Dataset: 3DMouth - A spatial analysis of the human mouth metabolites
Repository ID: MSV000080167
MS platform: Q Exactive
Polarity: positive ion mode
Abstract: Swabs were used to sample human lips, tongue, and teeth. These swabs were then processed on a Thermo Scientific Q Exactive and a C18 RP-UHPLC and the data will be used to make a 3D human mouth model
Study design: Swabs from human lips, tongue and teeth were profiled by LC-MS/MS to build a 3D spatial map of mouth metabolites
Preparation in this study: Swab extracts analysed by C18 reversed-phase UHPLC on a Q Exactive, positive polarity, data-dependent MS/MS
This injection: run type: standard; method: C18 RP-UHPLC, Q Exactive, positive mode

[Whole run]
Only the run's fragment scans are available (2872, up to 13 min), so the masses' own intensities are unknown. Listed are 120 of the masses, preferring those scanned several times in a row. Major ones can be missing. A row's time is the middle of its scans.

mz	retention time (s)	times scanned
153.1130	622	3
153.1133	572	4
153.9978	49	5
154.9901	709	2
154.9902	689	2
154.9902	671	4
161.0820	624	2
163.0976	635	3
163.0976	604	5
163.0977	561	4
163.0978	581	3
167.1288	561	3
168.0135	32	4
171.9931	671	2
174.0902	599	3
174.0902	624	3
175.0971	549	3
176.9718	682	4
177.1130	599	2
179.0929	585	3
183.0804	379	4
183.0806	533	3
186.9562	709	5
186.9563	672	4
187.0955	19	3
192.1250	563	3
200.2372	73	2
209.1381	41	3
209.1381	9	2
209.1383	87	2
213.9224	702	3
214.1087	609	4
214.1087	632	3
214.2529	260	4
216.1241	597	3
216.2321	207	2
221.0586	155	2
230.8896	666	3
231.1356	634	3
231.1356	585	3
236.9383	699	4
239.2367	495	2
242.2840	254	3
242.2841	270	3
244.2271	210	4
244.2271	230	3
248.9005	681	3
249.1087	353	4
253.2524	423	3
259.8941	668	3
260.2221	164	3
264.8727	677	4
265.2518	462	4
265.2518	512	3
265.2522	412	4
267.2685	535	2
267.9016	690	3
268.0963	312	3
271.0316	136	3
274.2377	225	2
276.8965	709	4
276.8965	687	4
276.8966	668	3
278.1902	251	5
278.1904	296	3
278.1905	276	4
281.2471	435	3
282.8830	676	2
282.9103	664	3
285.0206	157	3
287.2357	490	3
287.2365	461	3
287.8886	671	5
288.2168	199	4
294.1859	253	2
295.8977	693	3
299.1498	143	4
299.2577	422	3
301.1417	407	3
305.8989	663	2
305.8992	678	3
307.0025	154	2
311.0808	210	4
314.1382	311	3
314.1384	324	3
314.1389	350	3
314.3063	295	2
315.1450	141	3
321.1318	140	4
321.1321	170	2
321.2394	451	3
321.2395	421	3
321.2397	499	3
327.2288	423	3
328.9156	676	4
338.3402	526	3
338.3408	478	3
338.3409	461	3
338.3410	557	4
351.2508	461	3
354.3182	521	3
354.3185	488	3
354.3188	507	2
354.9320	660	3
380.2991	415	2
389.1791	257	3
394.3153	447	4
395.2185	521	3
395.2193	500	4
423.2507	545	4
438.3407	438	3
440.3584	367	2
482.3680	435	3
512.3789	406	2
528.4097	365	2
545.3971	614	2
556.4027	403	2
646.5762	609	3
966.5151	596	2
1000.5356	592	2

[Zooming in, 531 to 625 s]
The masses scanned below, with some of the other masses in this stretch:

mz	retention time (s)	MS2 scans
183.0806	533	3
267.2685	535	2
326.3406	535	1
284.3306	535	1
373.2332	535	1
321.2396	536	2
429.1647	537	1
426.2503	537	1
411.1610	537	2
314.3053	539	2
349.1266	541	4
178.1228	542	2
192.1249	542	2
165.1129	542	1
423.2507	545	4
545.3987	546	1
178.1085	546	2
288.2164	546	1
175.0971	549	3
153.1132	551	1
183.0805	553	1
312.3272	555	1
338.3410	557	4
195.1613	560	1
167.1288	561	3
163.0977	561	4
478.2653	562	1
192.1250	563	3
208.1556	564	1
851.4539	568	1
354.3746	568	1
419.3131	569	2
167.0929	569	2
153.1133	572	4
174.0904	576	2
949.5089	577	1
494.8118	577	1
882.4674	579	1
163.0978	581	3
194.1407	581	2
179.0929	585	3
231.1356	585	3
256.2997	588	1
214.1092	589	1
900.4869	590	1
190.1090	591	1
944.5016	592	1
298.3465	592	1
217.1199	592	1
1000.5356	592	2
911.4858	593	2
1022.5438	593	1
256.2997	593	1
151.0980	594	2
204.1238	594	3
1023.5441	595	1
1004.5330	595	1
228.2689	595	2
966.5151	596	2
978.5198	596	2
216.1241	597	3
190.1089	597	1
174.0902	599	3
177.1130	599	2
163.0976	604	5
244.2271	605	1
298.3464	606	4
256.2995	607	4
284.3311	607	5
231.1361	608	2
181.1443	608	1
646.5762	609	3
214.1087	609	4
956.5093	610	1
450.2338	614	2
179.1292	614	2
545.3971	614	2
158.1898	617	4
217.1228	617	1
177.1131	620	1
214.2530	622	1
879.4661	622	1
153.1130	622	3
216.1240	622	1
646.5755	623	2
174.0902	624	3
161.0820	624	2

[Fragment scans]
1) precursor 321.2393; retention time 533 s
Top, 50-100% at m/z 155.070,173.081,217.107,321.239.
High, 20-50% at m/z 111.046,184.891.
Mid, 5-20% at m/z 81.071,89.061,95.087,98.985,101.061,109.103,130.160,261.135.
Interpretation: Ion formula probably C18H34NaO3+. A better scan would help confirm this.

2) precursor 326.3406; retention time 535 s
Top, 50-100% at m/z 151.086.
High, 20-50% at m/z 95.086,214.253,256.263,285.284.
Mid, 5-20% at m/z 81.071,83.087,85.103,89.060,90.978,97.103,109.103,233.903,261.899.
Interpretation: The ion is C21H44NO+.

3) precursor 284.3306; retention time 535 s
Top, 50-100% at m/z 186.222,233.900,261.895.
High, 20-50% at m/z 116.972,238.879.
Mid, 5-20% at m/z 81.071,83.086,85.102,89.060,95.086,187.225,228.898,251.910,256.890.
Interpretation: Fragments with one fitting formula: 85.102 C6H13+, 83.086 C6H11+. No formula scored well. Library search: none.

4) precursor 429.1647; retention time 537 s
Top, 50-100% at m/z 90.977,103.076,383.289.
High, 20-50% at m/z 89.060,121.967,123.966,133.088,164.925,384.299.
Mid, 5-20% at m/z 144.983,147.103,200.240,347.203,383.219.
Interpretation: Fragments with one fitting formula: 89.060 C4H9O2+. No formula scored well. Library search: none.

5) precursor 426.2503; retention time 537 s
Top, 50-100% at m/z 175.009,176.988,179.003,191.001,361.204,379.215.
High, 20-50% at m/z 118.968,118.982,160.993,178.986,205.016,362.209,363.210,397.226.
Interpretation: Likely calcium adduct ion: CaC17H39N4O4Na+.

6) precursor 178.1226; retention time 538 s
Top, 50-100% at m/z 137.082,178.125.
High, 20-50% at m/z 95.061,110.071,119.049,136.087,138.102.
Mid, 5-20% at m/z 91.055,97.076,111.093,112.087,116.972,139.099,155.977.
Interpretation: The ion is C11H16NO+.

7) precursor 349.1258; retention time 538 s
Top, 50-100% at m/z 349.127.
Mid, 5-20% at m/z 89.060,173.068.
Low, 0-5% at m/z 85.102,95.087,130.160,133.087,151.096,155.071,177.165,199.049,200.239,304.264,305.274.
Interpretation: Fragments with one fitting formula: 130.160 C8H20N+, 95.087 C7H11+, 89.060 C4H9O2+, 85.102 C6H13+. Formula candidates: C13H21N2O9+ 0.11. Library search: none.

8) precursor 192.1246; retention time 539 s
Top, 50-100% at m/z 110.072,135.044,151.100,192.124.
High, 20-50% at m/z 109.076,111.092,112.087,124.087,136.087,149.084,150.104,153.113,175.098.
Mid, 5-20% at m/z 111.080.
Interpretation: The ion is C9H14N5+.
Annotated peaks:
- 109.076: C6H9N2+ (loss of C3H5N3)
- 110.072: C5H8N3+ (loss of C4H6N2)
- 111.092: C6H11N2+ (loss of C3H3N3)
- 112.087: C5H10N3+ (loss of C4H4N2)
- 124.087: C6H10N3+ (loss of C3H4N2)
- 136.087: C7H10N3+ (loss of C2H4N2)
- 149.084: C7H9N4+ (loss of C2H5N)
- 150.104: C8H12N3+ (loss of CH2N2)
- 151.100: C7H11N4+ (loss of C2H3N)
- 153.113: C7H13N4+ (loss of C2HN)
- 175.098: C9H11N4+ (loss of NH3)
- 192.124: precursor

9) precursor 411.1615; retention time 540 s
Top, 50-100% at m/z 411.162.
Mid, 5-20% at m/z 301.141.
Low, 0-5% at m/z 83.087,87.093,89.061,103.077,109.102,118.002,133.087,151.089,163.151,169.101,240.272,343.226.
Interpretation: Ion C18H28NaO9+, likely [M+Na]+ of C18H28O9; structure open. Another ion of the same compound would help confirm this.
Annotated peaks:
- 83.087: C6H11+
- 89.061: C4H9O2+
- 103.077: C5H11O2+
- 109.102: C8H13+
- 133.087: C6H13O3+
- 169.101: C13H13+
- 301.141: C16H22NaO4+ (loss of C2H6O5)
- 411.162: precursor

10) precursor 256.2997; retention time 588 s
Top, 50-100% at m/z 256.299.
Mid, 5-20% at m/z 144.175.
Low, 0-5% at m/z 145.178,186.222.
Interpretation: The ion is C17H38N+. Class: Organonitrogen compounds.
Annotated peaks:
- 144.175: C9H22N+ (loss of C8H16)
- 186.222: C12H28N+ (loss of C5H10)
- 256.299: precursor

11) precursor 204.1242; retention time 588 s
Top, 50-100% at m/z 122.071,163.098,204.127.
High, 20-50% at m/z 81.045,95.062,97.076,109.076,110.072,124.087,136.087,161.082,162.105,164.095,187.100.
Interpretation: The ion is C10H14N5+.
Annotated peaks:
- 81.045: C4H5N2+ (loss of C6H9N3)
- 95.062: C5H7N2+ (loss of C5H7N3)
- 97.076: C5H9N2+ (loss of C5H5N3)
- 109.076: C6H9N2+ (loss of C4H5N3)
- 110.072: C5H8N3+ (loss of C5H6N2)
- 122.071: C6H8N3+ (loss of C4H6N2)
- 124.087: C6H10N3+ (loss of C4H4N2)
- 136.087: C7H10N3+ (loss of C3H4N2)
- 161.082: C8H9N4+ (loss of C2H5N)
- 162.105: C9H12N3+ (loss of CH2N2)
- 163.098: C8H11N4+ (loss of C2H3N)
- 164.095: C7H10N5+ (loss of C3H4)
- 187.100: C10H11N4+ (loss of NH3)
- 204.127: precursor

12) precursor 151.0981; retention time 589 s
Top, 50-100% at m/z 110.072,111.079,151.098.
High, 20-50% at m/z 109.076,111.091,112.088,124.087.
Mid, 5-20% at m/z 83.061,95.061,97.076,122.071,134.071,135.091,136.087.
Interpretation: The ion is C7H11N4+.
Annotated peaks:
- 83.061: C4H7N2+ (loss of C3H4N2)
- 95.061: C5H7N2+ (loss of C2H4N2)
- 97.076: C5H9N2+ (loss of C2H2N2)
- 109.076: C6H9N2+ (loss of CH2N2)
- 110.072: C5H8N3+ (loss of C2H3N)
- 111.091: C6H11N2+ (loss of CN2)
- 112.088: C5H10N3+ (loss of C2HN)
- 122.071: C6H8N3+ (loss of CH3N)
- 124.087: C6H10N3+ (loss of HCN)
- 134.071: C7H8N3+ (loss of NH3)
- 151.098: precursor

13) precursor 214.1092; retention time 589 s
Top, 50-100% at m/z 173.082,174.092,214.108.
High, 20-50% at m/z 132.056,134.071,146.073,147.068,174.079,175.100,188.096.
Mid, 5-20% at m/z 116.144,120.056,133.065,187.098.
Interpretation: The ion is C11H12N5+.
Annotated peaks:
- 120.056: C6H6N3+ (loss of C5H6N2)
- 132.056: C7H6N3+ (loss of C4H6N2)
- 134.071: C7H8N3+ (loss of C4H4N2)
- 146.073: C8H8N3+ (loss of C3H4N2)
- 147.068: C7H7N4+ (loss of C4H5N)
- 173.082: C9H9N4+ (loss of C2H3N)
- 174.079: C8H8N5+ (loss of C3H4)
- 175.100: C9H11N4+ (loss of C2HN)
- 187.098: C10H11N4+ (loss of HCN)
- 188.096: C9H10N5+ (loss of C2H2)
- 214.108: precursor

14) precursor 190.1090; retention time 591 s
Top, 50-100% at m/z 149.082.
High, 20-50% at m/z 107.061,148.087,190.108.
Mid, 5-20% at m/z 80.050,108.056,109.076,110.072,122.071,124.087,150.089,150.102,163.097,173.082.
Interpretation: The ion is C9H12N5+.
Annotated peaks:
- 80.050: C5H6N+ (loss of C4H6N4)
- 107.061: C6H7N2+ (loss of C3H5N3)
- 108.056: C5H6N3+ (loss of C4H6N2)
- 109.076: C6H9N2+ (loss of C3H3N3)
- 110.072: C5H8N3+ (loss of C4H4N2)
- 122.071: C6H8N3+ (loss of C3H4N2)
- 124.087: C6H10N3+ (loss of C3H2N2)
- 148.087: C8H10N3+ (loss of CH2N2)
- 149.082: C7H9N4+ (loss of C2H3N)
- 150.102: C8H12N3+ (loss of CN2)
- 163.097: C8H11N4+ (loss of HCN)
- 173.082: C9H9N4+ (loss of NH3)
- 190.108: precursor

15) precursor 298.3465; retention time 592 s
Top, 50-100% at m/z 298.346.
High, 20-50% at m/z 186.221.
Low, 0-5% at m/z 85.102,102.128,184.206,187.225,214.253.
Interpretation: The ion is C20H44N+. Class: Organonitrogen compounds.
Annotated peaks:
- 102.128: C6H16N+ (loss of C14H28)
- 186.221: C12H28N+ (loss of C8H16)
- 298.346: precursor

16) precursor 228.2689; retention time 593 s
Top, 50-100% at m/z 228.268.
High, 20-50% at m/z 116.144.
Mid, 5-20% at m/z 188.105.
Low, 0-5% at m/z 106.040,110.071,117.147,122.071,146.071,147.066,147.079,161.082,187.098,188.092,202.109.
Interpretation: The ion is C15H34N+. Class: Organonitrogen compounds.
Annotated peaks:
- 116.144: C7H18N+ (loss of C8H16)
- 228.268: precursor

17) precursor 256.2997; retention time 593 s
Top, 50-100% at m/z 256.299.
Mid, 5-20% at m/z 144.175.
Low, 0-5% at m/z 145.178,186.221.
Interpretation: The ion is C17H38N+. Class: Organonitrogen compounds.
Annotated peaks:
- 144.175: C9H22N+ (loss of C8H16)
- 186.221: C12H28N+ (loss of C5H10)
- 256.299: precursor

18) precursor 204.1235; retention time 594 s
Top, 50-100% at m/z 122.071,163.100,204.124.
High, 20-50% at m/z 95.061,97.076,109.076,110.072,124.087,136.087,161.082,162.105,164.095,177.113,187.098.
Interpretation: The ion is C10H14N5+.
Annotated peaks:
- 95.061: C5H7N2+ (loss of C5H7N3)
- 97.076: C5H9N2+ (loss of C5H5N3)
- 109.076: C6H9N2+ (loss of C4H5N3)
- 110.072: C5H8N3+ (loss of C5H6N2)
- 122.071: C6H8N3+ (loss of C4H6N2)
- 124.087: C6H10N3+ (loss of C4H4N2)
- 136.087: C7H10N3+ (loss of C3H4N2)
- 161.082: C8H9N4+ (loss of C2H5N)
- 162.105: C9H12N3+ (loss of CH2N2)
- 163.100: C8H11N4+ (loss of C2H3N)
- 164.095: C7H10N5+ (loss of C3H4)
- 187.098: C10H11N4+ (loss of NH3)
- 204.124: precursor

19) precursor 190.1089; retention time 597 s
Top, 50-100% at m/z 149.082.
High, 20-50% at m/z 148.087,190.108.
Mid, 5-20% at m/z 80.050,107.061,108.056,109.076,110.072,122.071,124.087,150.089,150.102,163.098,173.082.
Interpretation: The ion is C9H12N5+.
Annotated peaks:
- 80.050: C5H6N+ (loss of C4H6N4)
- 107.061: C6H7N2+ (loss of C3H5N3)
- 108.056: C5H6N3+ (loss of C4H6N2)
- 109.076: C6H9N2+ (loss of C3H3N3)
- 110.072: C5H8N3+ (loss of C4H4N2)
- 122.071: C6H8N3+ (loss of C3H4N2)
- 124.087: C6H10N3+ (loss of C3H2N2)
- 148.087: C8H10N3+ (loss of CH2N2)
- 149.082: C7H9N4+ (loss of C2H3N)
- 150.102: C8H12N3+ (loss of CN2)
- 163.098: C8H11N4+ (loss of HCN)
- 173.082: C9H9N4+ (loss of NH3)
- 190.108: precursor

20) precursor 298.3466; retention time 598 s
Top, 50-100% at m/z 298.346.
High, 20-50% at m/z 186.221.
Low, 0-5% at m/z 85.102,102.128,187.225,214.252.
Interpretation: The ion is C20H44N+. Class: Organonitrogen compounds.
Annotated peaks:
- 102.128: C6H16N+ (loss of C14H28)
- 186.221: C12H28N+ (loss of C8H16)
- 298.346: precursor

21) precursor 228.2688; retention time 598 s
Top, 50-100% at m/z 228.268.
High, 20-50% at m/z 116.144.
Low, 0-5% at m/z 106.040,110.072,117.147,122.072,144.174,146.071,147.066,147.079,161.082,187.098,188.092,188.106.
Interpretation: The ion is C15H34N+. Class: Organonitrogen compounds.
Annotated peaks:
- 116.144: C7H18N+ (loss of C8H16)
- 228.268: precursor

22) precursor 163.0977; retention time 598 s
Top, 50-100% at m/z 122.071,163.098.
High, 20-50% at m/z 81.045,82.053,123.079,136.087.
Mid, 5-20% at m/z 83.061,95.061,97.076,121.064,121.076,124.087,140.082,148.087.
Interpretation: The ion is C8H11N4+.
Annotated peaks:
- 81.045: C4H5N2+ (loss of C4H6N2)
- 83.061: C4H7N2+ (loss of C4H4N2)
- 95.061: C5H7N2+ (loss of C3H4N2)
- 97.076: C5H9N2+ (loss of C3H2N2)
- 121.076: C7H9N2+ (loss of CH2N2)
- 122.071: C6H8N3+ (loss of C2H3N)
- 124.087: C6H10N3+ (loss of C2HN)
- 136.087: C7H10N3+ (loss of HCN)
- 163.098: precursor

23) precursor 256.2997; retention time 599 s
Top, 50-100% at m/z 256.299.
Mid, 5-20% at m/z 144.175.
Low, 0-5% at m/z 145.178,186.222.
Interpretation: The ion is C17H38N+. Class: Organonitrogen compounds.
Annotated peaks:
- 144.175: C9H22N+ (loss of C8H16)
- 186.222: C12H28N+ (loss of C5H10)
- 256.299: precursor

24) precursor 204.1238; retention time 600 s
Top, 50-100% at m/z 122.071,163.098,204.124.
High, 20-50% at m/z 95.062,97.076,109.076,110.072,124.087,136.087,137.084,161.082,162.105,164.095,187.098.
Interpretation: The ion is C10H14N5+.
Annotated peaks:
- 95.062: C5H7N2+ (loss of C5H7N3)
- 97.076: C5H9N2+ (loss of C5H5N3)
- 109.076: C6H9N2+ (loss of C4H5N3)
- 110.072: C5H8N3+ (loss of C5H6N2)
- 122.071: C6H8N3+ (loss of C4H6N2)
- 124.087: C6H10N3+ (loss of C4H4N2)
- 136.087: C7H10N3+ (loss of C3H4N2)
- 137.084: C6H9N4+ (loss of C4H5N)
- 161.082: C8H9N4+ (loss of C2H5N)
- 162.105: C9H12N3+ (loss of CH2N2)
- 163.098: C8H11N4+ (loss of C2H3N)
- 164.095: C7H10N5+ (loss of C3H4)
- 187.098: C10H11N4+ (loss of NH3)
- 204.124: precursor

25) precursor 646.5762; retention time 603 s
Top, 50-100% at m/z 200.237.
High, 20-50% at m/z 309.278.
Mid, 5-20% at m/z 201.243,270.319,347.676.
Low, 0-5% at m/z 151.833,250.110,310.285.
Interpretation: Ion formula probably C41H76NO4+. A better scan would help confirm this.
Annotated peaks:
- 200.237: C13H30N+
- 270.319: C18H40N+
- 309.278: C20H37O2+

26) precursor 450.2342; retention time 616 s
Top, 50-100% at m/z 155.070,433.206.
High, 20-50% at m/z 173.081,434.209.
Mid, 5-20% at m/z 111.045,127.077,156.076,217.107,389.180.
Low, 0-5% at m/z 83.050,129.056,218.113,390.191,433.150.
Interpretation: Likely 1,4,7,14,17,20-hexaoxacyclohexacosane-8,13,21,26-tetrone, O=C1CCCCC(=O)OCCOCCOC(=O)CCCCC(=O)OCCOCCO1 (C20H32O10, [M+NH4]+). Class: Carboxylic acids and derivatives.
Annotated peaks:
- 83.050: C5H7O+
- 111.045: C6H7O2+
- 127.077: C7H11O2+
- 129.056: C6H9O3+
- 155.070: C8H11O3+
- 173.081: C8H13O4+
- 217.107: C10H17O5+
- 389.180: C18H29O9+ (loss of C2H7NO)
- 433.206: C20H33O10+ (loss of NH3)
Candidates for C20H32O10 [M+NH4]+, with the chance of each:
- 74% 1,4,7,14,17,20-hexaoxacyclohexacosane-8,13,21,26-tetrone, O=C1CCCCC(=O)OCCOCCOC(=O)CCCCC(=O)OCCOCCO1
- 26% other

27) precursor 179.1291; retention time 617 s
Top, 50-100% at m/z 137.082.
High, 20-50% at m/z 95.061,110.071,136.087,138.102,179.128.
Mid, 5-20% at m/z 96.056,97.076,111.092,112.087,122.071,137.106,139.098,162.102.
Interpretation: The ion is C9H15N4+. A better scan would help confirm this.
Annotated peaks:
- 95.061: C5H7N2+ (loss of C4H8N2)
- 96.056: C4H6N3+ (loss of C5H9N)
- 97.076: C5H9N2+ (loss of C4H6N2)
- 110.071: C5H8N3+ (loss of C4H7N)
- 111.092: C6H11N2+ (loss of C3H4N2)
- 112.087: C5H10N3+ (loss of C4H5N)
- 122.071: C6H8N3+ (loss of C3H7N)
- 136.087: C7H10N3+ (loss of C2H5N)
- 137.082: C6H9N4+ (loss of C3H6)
- 137.106: C8H13N2+ (loss of CH2N2)
- 138.102: C7H12N3+ (loss of C2H3N)
- 139.098: C6H11N4+ (loss of C3H4)
- 162.102: C9H12N3+ (loss of NH3)
- 179.128: precursor

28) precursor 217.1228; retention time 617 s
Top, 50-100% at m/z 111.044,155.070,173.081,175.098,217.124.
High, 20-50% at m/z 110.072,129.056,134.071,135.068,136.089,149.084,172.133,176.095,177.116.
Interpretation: Ion formula probably C14H17O2+. This spectrum alone may not be enough to confirm it. Some main peaks are unassigned, so the spectrum may be mixed.

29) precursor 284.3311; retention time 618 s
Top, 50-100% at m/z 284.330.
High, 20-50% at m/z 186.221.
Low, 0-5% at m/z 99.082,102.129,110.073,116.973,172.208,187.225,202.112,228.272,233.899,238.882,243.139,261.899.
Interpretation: Ion formula probably C19H42N+. A better scan would help confirm this.
Annotated peaks:
- 102.129: C6H16N+ (loss of C13H26)
- 172.208: C11H26N+ (loss of C8H16)
- 186.221: C12H28N+ (loss of C7H14)
- 284.330: precursor

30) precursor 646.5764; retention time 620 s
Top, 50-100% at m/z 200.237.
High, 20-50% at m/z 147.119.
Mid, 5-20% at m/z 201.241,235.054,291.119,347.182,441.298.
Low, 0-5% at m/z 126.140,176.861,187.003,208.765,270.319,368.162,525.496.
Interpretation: Ion formula probably C41H76NO4+. A better scan would help confirm this.
Annotated peaks:
- 147.119: C11H15+
- 200.237: C13H30N+
- 270.319: C18H40N+

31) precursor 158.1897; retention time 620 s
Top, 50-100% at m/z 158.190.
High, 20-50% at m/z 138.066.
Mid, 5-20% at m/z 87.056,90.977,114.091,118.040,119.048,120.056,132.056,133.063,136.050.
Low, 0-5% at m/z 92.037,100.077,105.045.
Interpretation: No formula scored well. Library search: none.

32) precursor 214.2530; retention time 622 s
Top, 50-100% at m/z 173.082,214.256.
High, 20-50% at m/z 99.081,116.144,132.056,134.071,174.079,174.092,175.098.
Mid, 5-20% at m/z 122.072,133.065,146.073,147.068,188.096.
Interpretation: Ion formula probably C14H32N+. Some main peaks are unassigned, so the spectrum may be mixed.

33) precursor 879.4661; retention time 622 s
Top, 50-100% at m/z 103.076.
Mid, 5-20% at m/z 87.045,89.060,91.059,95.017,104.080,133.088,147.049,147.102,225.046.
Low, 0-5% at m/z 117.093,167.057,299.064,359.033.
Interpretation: Fragments with one fitting formula: 89.060 C4H9O2+, 87.045 C4H7O2+. No formula scored well. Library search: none.

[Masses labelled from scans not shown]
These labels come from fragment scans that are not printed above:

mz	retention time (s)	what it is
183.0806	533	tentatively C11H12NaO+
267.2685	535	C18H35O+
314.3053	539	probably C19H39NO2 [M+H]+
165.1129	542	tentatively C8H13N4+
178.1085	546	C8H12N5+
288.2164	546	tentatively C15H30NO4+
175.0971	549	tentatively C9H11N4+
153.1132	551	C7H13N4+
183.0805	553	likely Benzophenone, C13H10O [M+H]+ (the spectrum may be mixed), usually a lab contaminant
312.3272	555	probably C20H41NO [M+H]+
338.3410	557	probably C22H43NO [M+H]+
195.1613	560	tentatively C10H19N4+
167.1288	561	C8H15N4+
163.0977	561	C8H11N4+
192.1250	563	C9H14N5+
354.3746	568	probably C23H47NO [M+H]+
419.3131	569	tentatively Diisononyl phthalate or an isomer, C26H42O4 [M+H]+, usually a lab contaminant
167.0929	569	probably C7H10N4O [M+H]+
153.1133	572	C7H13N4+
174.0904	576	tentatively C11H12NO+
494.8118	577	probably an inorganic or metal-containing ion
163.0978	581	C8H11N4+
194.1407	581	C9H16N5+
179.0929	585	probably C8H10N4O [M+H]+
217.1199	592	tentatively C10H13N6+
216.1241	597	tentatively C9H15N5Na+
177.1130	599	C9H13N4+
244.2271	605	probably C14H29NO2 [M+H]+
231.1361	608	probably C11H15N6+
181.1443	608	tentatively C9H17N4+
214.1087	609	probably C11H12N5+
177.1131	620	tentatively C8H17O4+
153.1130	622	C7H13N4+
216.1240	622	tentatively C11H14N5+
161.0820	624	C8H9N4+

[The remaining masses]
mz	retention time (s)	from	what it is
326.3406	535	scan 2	probably C21H44NO+
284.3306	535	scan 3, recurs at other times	no label (perhaps background, or a peak's tail)
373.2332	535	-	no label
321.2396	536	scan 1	tentatively C18H34NaO3+
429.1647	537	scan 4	no label
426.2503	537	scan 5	probably a calcium adduct ion
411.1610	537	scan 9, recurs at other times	probably C18H28O9 [M+Na]+ (perhaps background, or a peak's tail)
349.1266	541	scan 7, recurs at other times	no label (perhaps background, or a peak's tail)
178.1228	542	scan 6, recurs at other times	probably C11H16NO+ (perhaps background, or a peak's tail)
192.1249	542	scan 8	C9H14N5+
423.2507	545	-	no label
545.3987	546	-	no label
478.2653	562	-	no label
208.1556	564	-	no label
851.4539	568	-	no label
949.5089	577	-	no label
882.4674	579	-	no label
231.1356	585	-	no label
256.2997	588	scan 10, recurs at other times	C17H38N+ (perhaps background, or a peak's tail)
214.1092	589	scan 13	C11H12N5+
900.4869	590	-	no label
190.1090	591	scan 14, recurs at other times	C9H12N5+ (perhaps background, or a peak's tail)
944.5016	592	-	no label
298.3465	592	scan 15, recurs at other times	C20H44N+ (perhaps background, or a peak's tail)
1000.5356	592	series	likely an ethoxylated polymer, one of a series 44.026 Da apart in neutral mass
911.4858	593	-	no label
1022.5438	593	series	likely an ethoxylated polymer, one of a series 44.026 Da apart in neutral mass
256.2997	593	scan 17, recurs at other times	C17H38N+ (perhaps background, or a peak's tail)
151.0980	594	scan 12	C7H11N4+
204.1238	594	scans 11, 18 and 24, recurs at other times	C10H14N5+ (perhaps background, or a peak's tail)
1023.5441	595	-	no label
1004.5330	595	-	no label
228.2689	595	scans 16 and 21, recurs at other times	C15H34N+ (perhaps background, or a peak's tail)
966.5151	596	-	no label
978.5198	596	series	likely an ethoxylated polymer, one of a series 44.026 Da apart in neutral mass
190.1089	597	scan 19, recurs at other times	C9H12N5+ (perhaps background, or a peak's tail)
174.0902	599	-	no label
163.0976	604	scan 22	C8H11N4+
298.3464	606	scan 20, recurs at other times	C20H44N+ (perhaps background, or a peak's tail)
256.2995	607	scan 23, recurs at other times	C17H38N+ (perhaps background, or a peak's tail)
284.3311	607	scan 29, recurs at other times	tentatively C19H42N+ (perhaps background, or a peak's tail)
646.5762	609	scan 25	tentatively C41H76NO4+
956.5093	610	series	likely an ethoxylated polymer, one of a series 44.026 Da apart in neutral mass
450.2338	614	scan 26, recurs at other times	likely 1,4,7,14,17,20-hexaoxacyclohexacosane-8,13,21,26-tetrone, C20H32O10 [M+NH4]+, usually a lab contaminant (perhaps background, or a peak's tail)
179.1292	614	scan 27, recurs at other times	probably C9H15N4+ (perhaps background, or a peak's tail)
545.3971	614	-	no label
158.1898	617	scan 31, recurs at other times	no label (perhaps background, or a peak's tail)
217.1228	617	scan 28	tentatively C14H17O2+ (the spectrum may be mixed)
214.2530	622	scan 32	tentatively C14H32N+ (the spectrum may be mixed)
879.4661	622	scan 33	no label
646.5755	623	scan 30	tentatively C41H76NO4+
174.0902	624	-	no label